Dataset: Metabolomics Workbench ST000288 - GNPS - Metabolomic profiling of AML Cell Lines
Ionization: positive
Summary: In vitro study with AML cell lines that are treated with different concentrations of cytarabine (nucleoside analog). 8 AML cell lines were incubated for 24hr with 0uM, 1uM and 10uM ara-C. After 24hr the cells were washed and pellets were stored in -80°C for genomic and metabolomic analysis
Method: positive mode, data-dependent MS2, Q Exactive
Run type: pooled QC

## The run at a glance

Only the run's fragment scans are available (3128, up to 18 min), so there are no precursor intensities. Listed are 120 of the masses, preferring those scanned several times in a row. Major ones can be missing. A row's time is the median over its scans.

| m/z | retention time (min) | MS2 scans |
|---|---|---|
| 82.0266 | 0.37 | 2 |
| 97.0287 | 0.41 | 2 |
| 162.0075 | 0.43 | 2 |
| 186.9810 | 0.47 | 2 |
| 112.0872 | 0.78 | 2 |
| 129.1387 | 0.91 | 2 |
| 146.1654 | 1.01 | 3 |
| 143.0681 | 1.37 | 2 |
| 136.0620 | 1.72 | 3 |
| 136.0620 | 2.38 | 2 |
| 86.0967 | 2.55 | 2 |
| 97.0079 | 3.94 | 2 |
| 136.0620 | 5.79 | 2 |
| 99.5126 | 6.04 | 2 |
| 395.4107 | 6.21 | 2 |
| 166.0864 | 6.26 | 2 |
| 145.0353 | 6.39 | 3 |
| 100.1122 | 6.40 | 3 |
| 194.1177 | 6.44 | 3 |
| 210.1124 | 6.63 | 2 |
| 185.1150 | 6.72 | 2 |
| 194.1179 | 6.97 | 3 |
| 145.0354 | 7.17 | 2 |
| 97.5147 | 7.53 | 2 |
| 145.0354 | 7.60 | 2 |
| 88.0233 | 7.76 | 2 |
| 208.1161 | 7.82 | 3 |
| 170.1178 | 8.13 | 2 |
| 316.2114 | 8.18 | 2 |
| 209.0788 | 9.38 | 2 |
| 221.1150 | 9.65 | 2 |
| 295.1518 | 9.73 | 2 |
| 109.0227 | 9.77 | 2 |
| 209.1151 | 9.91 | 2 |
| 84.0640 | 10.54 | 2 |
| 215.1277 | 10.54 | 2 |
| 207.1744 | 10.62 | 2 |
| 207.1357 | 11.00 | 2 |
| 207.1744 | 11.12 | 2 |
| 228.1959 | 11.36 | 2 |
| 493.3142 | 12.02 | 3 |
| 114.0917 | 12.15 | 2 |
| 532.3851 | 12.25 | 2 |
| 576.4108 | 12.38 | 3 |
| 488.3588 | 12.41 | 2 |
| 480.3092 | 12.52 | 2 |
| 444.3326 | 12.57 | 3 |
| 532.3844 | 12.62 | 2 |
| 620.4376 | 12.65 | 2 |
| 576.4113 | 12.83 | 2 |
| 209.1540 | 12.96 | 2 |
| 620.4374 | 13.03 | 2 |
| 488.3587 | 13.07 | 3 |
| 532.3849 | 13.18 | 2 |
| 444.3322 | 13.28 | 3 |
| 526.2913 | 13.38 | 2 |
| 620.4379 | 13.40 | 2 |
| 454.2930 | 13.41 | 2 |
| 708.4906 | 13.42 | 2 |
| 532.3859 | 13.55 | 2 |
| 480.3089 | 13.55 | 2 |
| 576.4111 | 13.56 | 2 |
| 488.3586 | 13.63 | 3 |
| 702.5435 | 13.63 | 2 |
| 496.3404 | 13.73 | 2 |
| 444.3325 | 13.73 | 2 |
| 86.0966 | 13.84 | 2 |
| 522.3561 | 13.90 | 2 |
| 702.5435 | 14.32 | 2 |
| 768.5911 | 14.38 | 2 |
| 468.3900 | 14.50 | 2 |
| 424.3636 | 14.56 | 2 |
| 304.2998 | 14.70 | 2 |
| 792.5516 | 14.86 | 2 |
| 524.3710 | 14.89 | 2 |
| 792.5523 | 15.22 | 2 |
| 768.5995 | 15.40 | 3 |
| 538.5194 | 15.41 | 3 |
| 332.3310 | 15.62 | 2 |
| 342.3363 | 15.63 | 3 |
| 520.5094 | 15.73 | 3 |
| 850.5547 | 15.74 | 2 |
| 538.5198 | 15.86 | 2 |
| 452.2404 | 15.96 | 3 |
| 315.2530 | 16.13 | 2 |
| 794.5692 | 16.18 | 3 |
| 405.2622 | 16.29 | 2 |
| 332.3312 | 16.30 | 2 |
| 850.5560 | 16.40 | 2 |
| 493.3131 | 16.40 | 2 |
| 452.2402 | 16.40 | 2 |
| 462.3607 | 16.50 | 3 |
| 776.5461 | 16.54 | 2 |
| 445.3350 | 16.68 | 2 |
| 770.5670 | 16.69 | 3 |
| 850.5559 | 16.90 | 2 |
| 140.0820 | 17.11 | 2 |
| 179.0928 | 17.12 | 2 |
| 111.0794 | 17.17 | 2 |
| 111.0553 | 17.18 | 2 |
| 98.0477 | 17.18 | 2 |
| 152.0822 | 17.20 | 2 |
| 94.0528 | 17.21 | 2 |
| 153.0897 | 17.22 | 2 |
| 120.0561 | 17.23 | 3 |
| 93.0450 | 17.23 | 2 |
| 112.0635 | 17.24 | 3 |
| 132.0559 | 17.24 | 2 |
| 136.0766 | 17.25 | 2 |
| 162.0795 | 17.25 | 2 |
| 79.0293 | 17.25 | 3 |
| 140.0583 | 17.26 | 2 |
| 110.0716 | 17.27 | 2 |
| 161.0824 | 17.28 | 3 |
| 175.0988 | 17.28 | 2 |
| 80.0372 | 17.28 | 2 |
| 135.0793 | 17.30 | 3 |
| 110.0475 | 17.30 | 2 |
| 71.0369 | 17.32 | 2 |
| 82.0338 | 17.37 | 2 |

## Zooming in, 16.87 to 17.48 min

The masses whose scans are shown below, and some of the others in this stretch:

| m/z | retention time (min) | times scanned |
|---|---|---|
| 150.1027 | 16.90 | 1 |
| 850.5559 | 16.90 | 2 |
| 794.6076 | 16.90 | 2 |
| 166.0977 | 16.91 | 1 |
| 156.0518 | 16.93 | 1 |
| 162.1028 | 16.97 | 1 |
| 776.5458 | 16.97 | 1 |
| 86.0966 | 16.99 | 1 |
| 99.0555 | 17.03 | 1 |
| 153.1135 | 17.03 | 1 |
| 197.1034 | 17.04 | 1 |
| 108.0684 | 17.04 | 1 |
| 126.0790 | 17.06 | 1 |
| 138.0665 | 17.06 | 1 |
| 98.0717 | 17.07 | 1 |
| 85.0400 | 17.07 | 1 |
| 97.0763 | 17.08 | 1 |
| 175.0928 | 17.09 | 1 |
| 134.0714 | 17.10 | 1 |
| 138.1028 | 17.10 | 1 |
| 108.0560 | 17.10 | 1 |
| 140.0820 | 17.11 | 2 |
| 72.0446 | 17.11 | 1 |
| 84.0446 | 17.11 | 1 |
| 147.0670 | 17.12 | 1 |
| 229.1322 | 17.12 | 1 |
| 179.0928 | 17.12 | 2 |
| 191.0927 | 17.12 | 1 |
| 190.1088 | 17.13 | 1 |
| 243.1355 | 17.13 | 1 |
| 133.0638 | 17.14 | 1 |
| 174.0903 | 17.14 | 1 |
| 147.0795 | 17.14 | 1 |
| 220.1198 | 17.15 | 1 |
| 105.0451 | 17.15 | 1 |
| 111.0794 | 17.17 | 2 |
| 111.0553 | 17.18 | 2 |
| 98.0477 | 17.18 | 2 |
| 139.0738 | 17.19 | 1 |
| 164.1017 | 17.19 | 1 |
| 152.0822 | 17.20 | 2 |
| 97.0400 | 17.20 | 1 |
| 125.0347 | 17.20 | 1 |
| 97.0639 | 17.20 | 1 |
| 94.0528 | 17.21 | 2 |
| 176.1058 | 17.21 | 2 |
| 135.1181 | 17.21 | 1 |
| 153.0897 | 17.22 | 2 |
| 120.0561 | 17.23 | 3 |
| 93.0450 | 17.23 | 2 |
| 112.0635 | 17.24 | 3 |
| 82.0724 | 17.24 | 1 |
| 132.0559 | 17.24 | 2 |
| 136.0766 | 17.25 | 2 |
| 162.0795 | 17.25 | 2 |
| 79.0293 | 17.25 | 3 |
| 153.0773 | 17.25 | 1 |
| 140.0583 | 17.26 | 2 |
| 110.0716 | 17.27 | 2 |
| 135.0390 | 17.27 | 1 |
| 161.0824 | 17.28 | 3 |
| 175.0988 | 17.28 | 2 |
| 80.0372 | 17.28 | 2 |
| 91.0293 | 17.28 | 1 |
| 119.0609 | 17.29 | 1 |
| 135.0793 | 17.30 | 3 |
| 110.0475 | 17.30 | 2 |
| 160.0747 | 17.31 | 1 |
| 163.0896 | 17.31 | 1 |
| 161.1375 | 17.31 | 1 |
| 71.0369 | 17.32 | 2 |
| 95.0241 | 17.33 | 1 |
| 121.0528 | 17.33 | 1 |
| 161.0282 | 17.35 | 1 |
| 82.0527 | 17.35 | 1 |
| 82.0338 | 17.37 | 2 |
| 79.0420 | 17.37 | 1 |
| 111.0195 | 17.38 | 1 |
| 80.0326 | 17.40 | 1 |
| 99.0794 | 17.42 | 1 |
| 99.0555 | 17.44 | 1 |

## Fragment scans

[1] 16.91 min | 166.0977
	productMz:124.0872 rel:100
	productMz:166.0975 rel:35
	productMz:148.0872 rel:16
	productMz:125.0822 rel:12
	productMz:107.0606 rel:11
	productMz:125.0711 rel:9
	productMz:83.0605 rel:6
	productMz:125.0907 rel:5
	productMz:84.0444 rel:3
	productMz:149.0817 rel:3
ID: Likely formula C8H11N3O ([M+H]+, ion C8H12N3O+). Confidence 0.89.
Annotated peaks:
  m/z 166.0975 precursor
  m/z 148.0872 C8H10N3+ loss of H2O
  m/z 125.0711 C6H9N2O+ loss of C2H3N
  m/z 124.0872 C6H10N3+ loss of C2H2O
  m/z 107.0606 C6H7N2+ loss of C2H5NO
  m/z 83.0605 C4H7N2+ loss of C4H5NO
Ranked candidates for C8H11N3O [M+H]+:
  N-(2,5-dimethylpyrimidin-4-yl)acetamide, CC(=O)Nc1nc(C)ncc1C (in silico): 0.09
  CC(=O)Nc1cnc(C)nc1C (in silico): 0.04
  CC(=O)Nc1nc(C)cnc1C (in silico): 0.04
  other: 0.83

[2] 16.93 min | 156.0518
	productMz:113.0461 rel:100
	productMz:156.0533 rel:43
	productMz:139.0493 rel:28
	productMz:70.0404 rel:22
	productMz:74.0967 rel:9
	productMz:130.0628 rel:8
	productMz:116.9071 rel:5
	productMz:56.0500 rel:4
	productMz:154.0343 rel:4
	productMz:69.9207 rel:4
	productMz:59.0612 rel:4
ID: Likely formula C4H5N5O2 ([M+H]+, ion C4H6N5O2+). Confidence 0.97.

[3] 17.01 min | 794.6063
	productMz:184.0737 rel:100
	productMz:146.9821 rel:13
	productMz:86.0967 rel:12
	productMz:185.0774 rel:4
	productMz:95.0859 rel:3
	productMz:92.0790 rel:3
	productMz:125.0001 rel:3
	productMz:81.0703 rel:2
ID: Likely formula C46H84NO7P ([M+H]+, ion C46H85NO7P+). Confidence 0.95.
Annotated peaks:
  m/z 184.0737 C5H15NO4P+
  m/z 86.0967 C5H12N+

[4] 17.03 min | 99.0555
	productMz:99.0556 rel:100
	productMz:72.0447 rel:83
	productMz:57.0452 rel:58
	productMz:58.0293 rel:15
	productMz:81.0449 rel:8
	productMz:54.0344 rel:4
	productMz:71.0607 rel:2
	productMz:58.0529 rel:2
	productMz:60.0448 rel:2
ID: Ion formula C4H7N2O+; adduct and structure open. Confidence 0.99.
Annotated peaks:
  m/z 99.0556 precursor
  m/z 81.0449 C4H5N2+ loss of H2O
  m/z 72.0447 C3H6NO+ loss of HCN
  m/z 58.0293 C2H4NO+ loss of C2H3N
  m/z 57.0452 C2H5N2+ loss of C2H2O
  m/z 54.0344 C3H4N+ loss of CH3NO

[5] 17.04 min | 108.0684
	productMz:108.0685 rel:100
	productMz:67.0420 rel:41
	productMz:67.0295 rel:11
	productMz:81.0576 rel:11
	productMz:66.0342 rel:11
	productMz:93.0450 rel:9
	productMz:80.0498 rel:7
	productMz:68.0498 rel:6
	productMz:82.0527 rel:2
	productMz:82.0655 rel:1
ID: Precursor loses HCN to 81.0576.

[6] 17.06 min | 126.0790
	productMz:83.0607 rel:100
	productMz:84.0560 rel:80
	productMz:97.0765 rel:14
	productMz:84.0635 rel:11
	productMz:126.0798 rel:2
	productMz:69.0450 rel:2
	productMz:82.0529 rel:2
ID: Unassigned.

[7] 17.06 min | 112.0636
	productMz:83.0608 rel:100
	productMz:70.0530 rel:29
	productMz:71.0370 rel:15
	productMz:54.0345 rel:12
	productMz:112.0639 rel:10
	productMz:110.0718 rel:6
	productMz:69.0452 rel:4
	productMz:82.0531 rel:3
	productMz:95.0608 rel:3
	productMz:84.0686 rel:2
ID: Precursor loses C2H2O to 70.0530.

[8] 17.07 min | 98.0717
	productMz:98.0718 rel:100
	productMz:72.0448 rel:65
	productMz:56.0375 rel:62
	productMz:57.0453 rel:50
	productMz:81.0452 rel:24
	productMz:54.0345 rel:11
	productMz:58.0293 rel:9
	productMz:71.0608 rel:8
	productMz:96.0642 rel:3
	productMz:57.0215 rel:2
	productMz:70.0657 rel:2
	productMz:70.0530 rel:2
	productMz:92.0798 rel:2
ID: Ion formula C4H8N3+; adduct and structure open. Confidence 0.93.
Annotated peaks:
  m/z 98.0718 precursor
  m/z 81.0452 C4H5N2+ loss of NH3
  m/z 71.0608 C3H7N2+ loss of HCN
  m/z 57.0453 C2H5N2+ loss of C2H3N
  m/z 54.0345 C3H4N+ loss of CH4N2

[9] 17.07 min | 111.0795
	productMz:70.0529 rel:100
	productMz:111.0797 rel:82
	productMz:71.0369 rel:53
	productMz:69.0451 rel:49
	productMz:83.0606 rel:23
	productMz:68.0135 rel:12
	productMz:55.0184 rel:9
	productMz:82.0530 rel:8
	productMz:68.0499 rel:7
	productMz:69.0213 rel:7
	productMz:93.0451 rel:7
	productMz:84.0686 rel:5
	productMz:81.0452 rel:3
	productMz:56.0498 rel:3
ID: Unknown.

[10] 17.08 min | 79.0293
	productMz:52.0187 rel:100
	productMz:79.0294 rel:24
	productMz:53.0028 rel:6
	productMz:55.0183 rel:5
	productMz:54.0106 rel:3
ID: Likely formula C4H2N2 ([M+H]+, ion C4H3N2+). Confidence 0.84.
Annotated peaks:
  m/z 79.0294 precursor
  m/z 52.0187 C3H2N+ loss of HCN

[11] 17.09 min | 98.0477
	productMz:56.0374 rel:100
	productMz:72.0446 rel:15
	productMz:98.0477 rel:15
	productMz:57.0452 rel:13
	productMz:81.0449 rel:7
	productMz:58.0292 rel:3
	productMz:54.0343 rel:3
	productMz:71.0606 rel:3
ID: Precursor loses C2H2O to 56.0374.

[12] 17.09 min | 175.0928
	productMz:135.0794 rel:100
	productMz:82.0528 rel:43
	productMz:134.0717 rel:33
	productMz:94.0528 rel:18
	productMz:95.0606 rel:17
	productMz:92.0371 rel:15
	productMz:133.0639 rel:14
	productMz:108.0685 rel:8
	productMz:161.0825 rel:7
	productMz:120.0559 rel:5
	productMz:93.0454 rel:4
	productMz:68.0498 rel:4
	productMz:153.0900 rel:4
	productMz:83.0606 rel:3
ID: Not annotated.

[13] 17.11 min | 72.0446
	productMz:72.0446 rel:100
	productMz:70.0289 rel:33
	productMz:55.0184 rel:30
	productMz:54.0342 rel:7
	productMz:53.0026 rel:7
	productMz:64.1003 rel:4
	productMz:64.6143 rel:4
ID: Ion formula C3H6NO+; adduct and structure open.

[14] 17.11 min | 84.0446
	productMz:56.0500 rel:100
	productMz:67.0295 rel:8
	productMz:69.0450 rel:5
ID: Tentative composition C4H6NO+. Confidence 0.52.
Annotated peaks:
  m/z 56.0500 C3H6N+ loss of CO

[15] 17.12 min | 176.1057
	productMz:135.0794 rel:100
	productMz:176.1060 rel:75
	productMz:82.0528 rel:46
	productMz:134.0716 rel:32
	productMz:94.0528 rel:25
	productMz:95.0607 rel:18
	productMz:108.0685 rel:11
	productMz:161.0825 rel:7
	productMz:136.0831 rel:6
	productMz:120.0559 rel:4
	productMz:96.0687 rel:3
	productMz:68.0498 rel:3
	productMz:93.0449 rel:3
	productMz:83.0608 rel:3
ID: No confident match or formula.

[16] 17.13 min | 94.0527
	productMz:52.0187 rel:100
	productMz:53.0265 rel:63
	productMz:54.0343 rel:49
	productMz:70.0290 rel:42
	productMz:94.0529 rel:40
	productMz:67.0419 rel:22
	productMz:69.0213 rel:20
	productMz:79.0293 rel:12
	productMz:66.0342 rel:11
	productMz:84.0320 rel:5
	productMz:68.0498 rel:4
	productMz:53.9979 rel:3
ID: Precursor loses HCN to 67.0419.

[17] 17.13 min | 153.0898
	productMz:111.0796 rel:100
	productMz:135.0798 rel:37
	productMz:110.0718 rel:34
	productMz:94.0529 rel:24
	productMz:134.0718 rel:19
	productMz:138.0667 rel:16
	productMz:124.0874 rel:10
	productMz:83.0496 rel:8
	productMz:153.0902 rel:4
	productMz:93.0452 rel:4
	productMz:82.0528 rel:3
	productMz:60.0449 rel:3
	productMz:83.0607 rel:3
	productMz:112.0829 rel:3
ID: Precursor loses H2O to 135.0798, C2H2O to 111.0796.

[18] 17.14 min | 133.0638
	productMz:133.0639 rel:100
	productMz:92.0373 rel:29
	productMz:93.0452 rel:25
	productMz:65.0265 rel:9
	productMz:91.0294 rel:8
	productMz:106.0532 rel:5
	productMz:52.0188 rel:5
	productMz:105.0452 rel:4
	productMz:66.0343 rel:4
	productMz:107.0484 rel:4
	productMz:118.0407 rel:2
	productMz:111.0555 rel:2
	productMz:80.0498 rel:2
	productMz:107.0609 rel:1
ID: Precursor loses HCN to 106.0532.

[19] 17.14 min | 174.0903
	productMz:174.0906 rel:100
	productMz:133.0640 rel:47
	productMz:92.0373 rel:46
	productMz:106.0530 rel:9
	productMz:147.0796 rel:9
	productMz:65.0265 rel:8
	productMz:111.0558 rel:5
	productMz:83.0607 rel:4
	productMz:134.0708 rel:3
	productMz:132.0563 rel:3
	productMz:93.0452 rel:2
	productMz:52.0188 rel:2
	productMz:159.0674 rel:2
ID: Precursor loses HCN to 147.0796.

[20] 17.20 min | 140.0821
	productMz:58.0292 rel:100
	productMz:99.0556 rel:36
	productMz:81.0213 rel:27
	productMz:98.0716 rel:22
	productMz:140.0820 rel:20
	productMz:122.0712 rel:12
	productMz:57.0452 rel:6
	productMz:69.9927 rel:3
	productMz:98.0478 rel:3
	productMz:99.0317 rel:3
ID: Ion formula C6H10N3O+; adduct and structure open. Confidence 0.99.
Annotated peaks:
  m/z 140.0820 precursor
  m/z 122.0712 C6H8N3+ loss of H2O
  m/z 99.0556 C4H7N2O+ loss of C2H3N
  m/z 98.0716 C4H8N3+ loss of C2H2O
  m/z 81.0213 C4H3NO+•
  m/z 58.0292 C2H4NO+ loss of C4H6N2
  m/z 57.0452 C2H5N2+ loss of C4H5NO

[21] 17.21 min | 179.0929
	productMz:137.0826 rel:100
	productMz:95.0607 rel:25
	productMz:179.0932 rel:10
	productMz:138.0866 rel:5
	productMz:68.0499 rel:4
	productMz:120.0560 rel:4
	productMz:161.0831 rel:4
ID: Ion formula C8H11N4O+; adduct and structure open. Confidence 1.00.
Annotated peaks:
  m/z 179.0932 precursor
  m/z 137.0826 C6H9N4+ loss of C2H2O
  m/z 95.0607 C5H7N2+ loss of C3H4N2O
  m/z 68.0499 C4H6N+

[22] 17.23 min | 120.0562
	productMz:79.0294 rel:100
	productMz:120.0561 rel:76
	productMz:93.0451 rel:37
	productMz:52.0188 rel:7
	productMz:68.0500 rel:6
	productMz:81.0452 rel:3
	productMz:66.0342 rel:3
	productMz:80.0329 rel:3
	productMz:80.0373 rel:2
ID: Ion formula C6H6N3+; adduct and structure open. Confidence 1.00.
Annotated peaks:
  m/z 120.0561 precursor
  m/z 93.0451 C5H5N2+ loss of HCN
  m/z 79.0294 C4H3N2+ loss of C2H3N
  m/z 52.0188 C3H2N+ loss of C3H4N2

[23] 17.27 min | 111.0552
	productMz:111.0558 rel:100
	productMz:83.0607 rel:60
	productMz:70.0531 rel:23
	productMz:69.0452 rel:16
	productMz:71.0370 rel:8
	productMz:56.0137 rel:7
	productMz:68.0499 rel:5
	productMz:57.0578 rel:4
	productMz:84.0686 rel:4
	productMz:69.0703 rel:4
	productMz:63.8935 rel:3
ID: Ion formula C5H7N2O+; adduct and structure open. Confidence 1.00.
Annotated peaks:
  m/z 111.0558 precursor
  m/z 83.0607 C4H7N2+ loss of CO
  m/z 69.0452 C3H5N2+ loss of C2H2O
  m/z 68.0499 C4H6N+ loss of HNCO
  m/z 56.0137 C2H2NO+ loss of C3H5N

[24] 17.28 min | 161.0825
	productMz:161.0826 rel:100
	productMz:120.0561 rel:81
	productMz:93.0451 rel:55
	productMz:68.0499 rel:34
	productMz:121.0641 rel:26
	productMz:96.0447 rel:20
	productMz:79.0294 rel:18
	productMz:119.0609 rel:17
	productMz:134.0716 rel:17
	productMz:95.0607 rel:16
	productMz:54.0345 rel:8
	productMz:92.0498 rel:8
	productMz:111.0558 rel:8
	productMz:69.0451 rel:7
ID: Ion formula C8H9N4+; adduct and structure open. Confidence 1.00.
Annotated peaks:
  m/z 161.0826 precursor
  m/z 134.0716 C7H8N3+ loss of HCN
  m/z 121.0641 C6H7N3+•
  m/z 120.0561 C6H6N3+ loss of C2H3N
  m/z 119.0609 C7H7N2+ loss of CH2N2
  m/z 95.0607 C5H7N2+ loss of C3H2N2
  m/z 93.0451 C5H5N2+ loss of C3H4N2
  m/z 92.0498 C6H6N+ loss of C2H3N3
  m/z 79.0294 C4H3N2+ loss of C4H6N2
  m/z 69.0451 C3H5N2+ loss of C5H4N2
  m/z 68.0499 C4H6N+ loss of C4H3N3
  m/z 54.0345 C3H4N+

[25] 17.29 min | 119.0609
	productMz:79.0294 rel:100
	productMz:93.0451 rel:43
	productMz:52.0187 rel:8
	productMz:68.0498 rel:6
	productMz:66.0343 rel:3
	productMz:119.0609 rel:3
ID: Tentative composition C7H7N2+. Confidence 0.81.
Annotated peaks:
  m/z 119.0609 precursor
  m/z 93.0451 C5H5N2+ loss of C2H2
  m/z 79.0294 C4H3N2+ loss of C3H4
  m/z 52.0187 C3H2N+ loss of C4H5N

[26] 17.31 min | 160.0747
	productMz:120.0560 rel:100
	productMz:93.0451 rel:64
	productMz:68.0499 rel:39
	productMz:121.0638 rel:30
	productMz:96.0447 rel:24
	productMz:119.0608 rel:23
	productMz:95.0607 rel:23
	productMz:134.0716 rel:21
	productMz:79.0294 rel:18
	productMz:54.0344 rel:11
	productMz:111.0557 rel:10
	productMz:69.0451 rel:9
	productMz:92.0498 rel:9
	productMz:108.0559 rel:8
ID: No confident match or formula.

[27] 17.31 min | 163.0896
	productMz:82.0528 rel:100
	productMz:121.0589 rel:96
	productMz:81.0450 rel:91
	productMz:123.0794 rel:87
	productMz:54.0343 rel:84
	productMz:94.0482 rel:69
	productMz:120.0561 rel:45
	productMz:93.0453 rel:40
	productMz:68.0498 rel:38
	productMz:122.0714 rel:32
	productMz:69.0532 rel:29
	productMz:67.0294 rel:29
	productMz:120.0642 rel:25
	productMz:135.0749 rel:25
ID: Unassigned.

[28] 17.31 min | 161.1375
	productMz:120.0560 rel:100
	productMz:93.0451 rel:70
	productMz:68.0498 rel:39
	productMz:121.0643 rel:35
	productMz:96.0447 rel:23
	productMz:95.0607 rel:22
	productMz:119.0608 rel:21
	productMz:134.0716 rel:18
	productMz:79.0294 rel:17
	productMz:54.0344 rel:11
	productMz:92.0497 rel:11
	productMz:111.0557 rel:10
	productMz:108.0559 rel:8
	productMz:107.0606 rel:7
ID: Not annotated.

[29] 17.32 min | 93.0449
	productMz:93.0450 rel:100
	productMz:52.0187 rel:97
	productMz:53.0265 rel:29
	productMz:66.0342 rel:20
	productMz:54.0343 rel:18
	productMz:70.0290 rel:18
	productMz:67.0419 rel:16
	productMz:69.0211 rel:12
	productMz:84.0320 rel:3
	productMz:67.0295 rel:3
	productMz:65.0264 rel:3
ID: Ion formula C5H5N2+; adduct and structure open. Confidence 0.98.
Annotated peaks:
  m/z 93.0450 precursor
  m/z 66.0342 C4H4N+ loss of HCN
  m/z 54.0343 C3H4N+ loss of C2HN
  m/z 52.0187 C3H2N+ loss of C2H3N

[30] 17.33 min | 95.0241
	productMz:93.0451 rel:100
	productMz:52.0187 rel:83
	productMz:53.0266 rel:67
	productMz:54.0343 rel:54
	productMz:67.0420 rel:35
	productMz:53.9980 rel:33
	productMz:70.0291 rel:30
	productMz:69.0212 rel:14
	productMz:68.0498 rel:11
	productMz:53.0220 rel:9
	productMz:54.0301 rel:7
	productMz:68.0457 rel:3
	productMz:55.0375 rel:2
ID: Precursor loses HNCO to 52.0187.

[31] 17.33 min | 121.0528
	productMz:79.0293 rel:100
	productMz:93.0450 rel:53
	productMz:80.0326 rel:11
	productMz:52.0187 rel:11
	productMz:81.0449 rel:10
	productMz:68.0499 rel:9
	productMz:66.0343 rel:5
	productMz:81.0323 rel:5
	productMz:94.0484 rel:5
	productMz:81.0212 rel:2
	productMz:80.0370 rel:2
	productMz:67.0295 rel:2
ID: Not annotated.

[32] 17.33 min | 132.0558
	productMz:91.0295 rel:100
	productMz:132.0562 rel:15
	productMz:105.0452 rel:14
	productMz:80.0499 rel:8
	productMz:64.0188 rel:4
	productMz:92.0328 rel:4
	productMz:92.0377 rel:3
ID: Ion formula C7H6N3+; adduct and structure open. Confidence 1.00.
Annotated peaks:
  m/z 132.0562 precursor
  m/z 105.0452 C6H5N2+ loss of HCN
  m/z 91.0295 C5H3N2+ loss of C2H3N

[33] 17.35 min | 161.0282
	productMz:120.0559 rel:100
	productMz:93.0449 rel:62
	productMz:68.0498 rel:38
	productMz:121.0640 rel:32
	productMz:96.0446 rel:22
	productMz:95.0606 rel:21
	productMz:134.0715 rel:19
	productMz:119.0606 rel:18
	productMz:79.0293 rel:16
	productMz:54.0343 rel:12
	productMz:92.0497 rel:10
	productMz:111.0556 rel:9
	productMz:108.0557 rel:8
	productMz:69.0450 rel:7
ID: Not annotated.

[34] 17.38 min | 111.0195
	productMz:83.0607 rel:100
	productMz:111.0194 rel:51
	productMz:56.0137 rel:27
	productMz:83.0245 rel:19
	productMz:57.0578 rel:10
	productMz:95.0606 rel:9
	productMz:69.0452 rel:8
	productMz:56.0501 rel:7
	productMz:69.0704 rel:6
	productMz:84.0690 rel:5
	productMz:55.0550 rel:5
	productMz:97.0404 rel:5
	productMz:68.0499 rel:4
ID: Precursor loses CO to 83.0245.

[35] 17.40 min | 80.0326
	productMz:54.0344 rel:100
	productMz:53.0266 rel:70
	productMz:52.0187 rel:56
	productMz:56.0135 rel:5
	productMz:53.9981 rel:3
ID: Ion formula C4H3N2+; adduct and structure open. The selected precursor is its M+1 isotope peak. Confidence 0.94.

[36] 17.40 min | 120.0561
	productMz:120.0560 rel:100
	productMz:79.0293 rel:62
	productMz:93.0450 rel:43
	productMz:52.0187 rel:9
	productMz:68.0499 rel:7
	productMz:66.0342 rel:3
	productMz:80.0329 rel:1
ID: Ion formula C6H6N3+; adduct and structure open. Confidence 1.00.
Annotated peaks:
  m/z 120.0560 precursor
  m/z 93.0450 C5H5N2+ loss of HCN
  m/z 79.0293 C4H3N2+ loss of C2H3N
  m/z 66.0342 C4H4N+ loss of C2H2N2
  m/z 52.0187 C3H2N+ loss of C3H4N2

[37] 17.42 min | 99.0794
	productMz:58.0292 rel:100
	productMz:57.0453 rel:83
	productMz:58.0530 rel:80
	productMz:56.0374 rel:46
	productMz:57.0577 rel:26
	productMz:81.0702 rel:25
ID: No annotation.

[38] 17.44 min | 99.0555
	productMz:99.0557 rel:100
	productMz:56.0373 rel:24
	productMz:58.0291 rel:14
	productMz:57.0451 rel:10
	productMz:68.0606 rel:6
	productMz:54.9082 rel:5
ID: Ion formula C4H7N2O+; adduct and structure open. Confidence 1.00.
Annotated peaks:
  m/z 99.0557 precursor
  m/z 58.0291 C2H4NO+ loss of C2H3N
  m/z 57.0451 C2H5N2+ loss of C2H2O

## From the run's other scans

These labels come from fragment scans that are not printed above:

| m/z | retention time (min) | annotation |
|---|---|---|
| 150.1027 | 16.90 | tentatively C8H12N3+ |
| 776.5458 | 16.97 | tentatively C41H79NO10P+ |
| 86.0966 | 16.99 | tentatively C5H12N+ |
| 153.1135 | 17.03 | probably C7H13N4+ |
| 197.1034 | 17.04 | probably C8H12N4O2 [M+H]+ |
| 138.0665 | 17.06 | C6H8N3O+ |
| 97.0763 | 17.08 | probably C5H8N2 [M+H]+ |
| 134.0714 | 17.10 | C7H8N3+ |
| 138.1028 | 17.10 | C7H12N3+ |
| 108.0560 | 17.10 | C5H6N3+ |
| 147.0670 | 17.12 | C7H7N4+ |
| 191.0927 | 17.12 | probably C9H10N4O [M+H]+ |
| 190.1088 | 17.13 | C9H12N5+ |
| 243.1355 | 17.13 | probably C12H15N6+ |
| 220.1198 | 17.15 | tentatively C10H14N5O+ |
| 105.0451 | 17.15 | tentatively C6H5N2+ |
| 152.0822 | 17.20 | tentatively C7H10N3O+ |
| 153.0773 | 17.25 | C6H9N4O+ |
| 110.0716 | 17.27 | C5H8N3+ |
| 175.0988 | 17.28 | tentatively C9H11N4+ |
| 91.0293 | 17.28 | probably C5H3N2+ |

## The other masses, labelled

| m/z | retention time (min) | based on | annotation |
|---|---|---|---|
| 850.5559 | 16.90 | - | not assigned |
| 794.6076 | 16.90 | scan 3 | probably C46H84NO7P [M+H]+ |
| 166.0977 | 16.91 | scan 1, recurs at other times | probably C8H11N3O [M+H]+ (perhaps background, or a peak's tail) |
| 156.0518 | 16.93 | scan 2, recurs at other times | probably C4H5N5O2 [M+H]+ (perhaps background, or a peak's tail) |
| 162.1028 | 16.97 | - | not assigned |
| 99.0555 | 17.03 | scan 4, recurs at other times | C4H7N2O+ (perhaps background, or a peak's tail) |
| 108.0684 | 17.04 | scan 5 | not assigned |
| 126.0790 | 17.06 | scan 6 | not assigned |
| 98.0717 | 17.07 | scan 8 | C4H8N3+ |
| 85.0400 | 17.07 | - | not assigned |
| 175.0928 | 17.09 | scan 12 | not assigned |
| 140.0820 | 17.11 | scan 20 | C6H10N3O+ |
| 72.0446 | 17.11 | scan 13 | probably C3H6NO+ |
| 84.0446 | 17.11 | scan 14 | tentatively C4H6NO+ |
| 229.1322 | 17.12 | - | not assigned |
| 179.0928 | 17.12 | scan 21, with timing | probably [M+H-H2O]+ of the molecule that gives 197.1034 (C8H12N4O2) |
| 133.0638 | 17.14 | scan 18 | not assigned |
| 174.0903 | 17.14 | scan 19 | not assigned |
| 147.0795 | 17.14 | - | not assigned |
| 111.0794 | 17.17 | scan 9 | not assigned |
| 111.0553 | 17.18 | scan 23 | C5H7N2O+ |
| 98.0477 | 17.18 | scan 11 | not assigned |
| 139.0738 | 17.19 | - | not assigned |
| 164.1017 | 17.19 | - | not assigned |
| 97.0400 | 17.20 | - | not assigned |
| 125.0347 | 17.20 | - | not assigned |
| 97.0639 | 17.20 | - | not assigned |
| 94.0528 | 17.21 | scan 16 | not assigned |
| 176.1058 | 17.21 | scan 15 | not assigned |
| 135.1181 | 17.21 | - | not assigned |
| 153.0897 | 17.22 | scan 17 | not assigned |
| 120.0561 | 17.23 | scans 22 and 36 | C6H6N3+ |
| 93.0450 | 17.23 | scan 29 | C5H5N2+ |
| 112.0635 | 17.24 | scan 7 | not assigned |
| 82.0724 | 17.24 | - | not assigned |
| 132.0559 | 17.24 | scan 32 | C7H6N3+ |
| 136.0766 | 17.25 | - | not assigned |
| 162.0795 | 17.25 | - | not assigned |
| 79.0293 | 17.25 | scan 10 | probably C4H2N2 [M+H]+ |
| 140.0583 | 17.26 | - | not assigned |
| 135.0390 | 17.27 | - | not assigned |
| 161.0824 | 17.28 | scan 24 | C8H9N4+ |
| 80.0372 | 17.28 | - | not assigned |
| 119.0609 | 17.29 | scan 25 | tentatively C7H7N2+ |
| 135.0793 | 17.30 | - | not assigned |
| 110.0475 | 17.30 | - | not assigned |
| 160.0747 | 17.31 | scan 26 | not assigned |
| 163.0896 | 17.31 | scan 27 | not assigned |
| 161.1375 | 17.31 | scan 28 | not assigned |
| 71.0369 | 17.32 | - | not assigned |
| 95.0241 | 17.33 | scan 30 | not assigned |
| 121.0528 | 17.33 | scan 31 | not assigned |
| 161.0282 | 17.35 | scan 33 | not assigned |
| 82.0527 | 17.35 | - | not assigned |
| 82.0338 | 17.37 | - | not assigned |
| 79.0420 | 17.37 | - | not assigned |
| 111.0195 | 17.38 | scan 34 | not assigned |
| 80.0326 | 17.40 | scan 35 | perhaps an isotope peak of C4H3N2+ |
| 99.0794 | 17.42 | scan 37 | not assigned |
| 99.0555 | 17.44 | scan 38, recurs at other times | C4H7N2O+ (perhaps background, or a peak's tail) |

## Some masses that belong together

- At 17.04 min, 2 masses probably come from one molecule, C8H12N4O2: 197.1034 [M+H]+ and 179.0928 [M+H-H2O]+.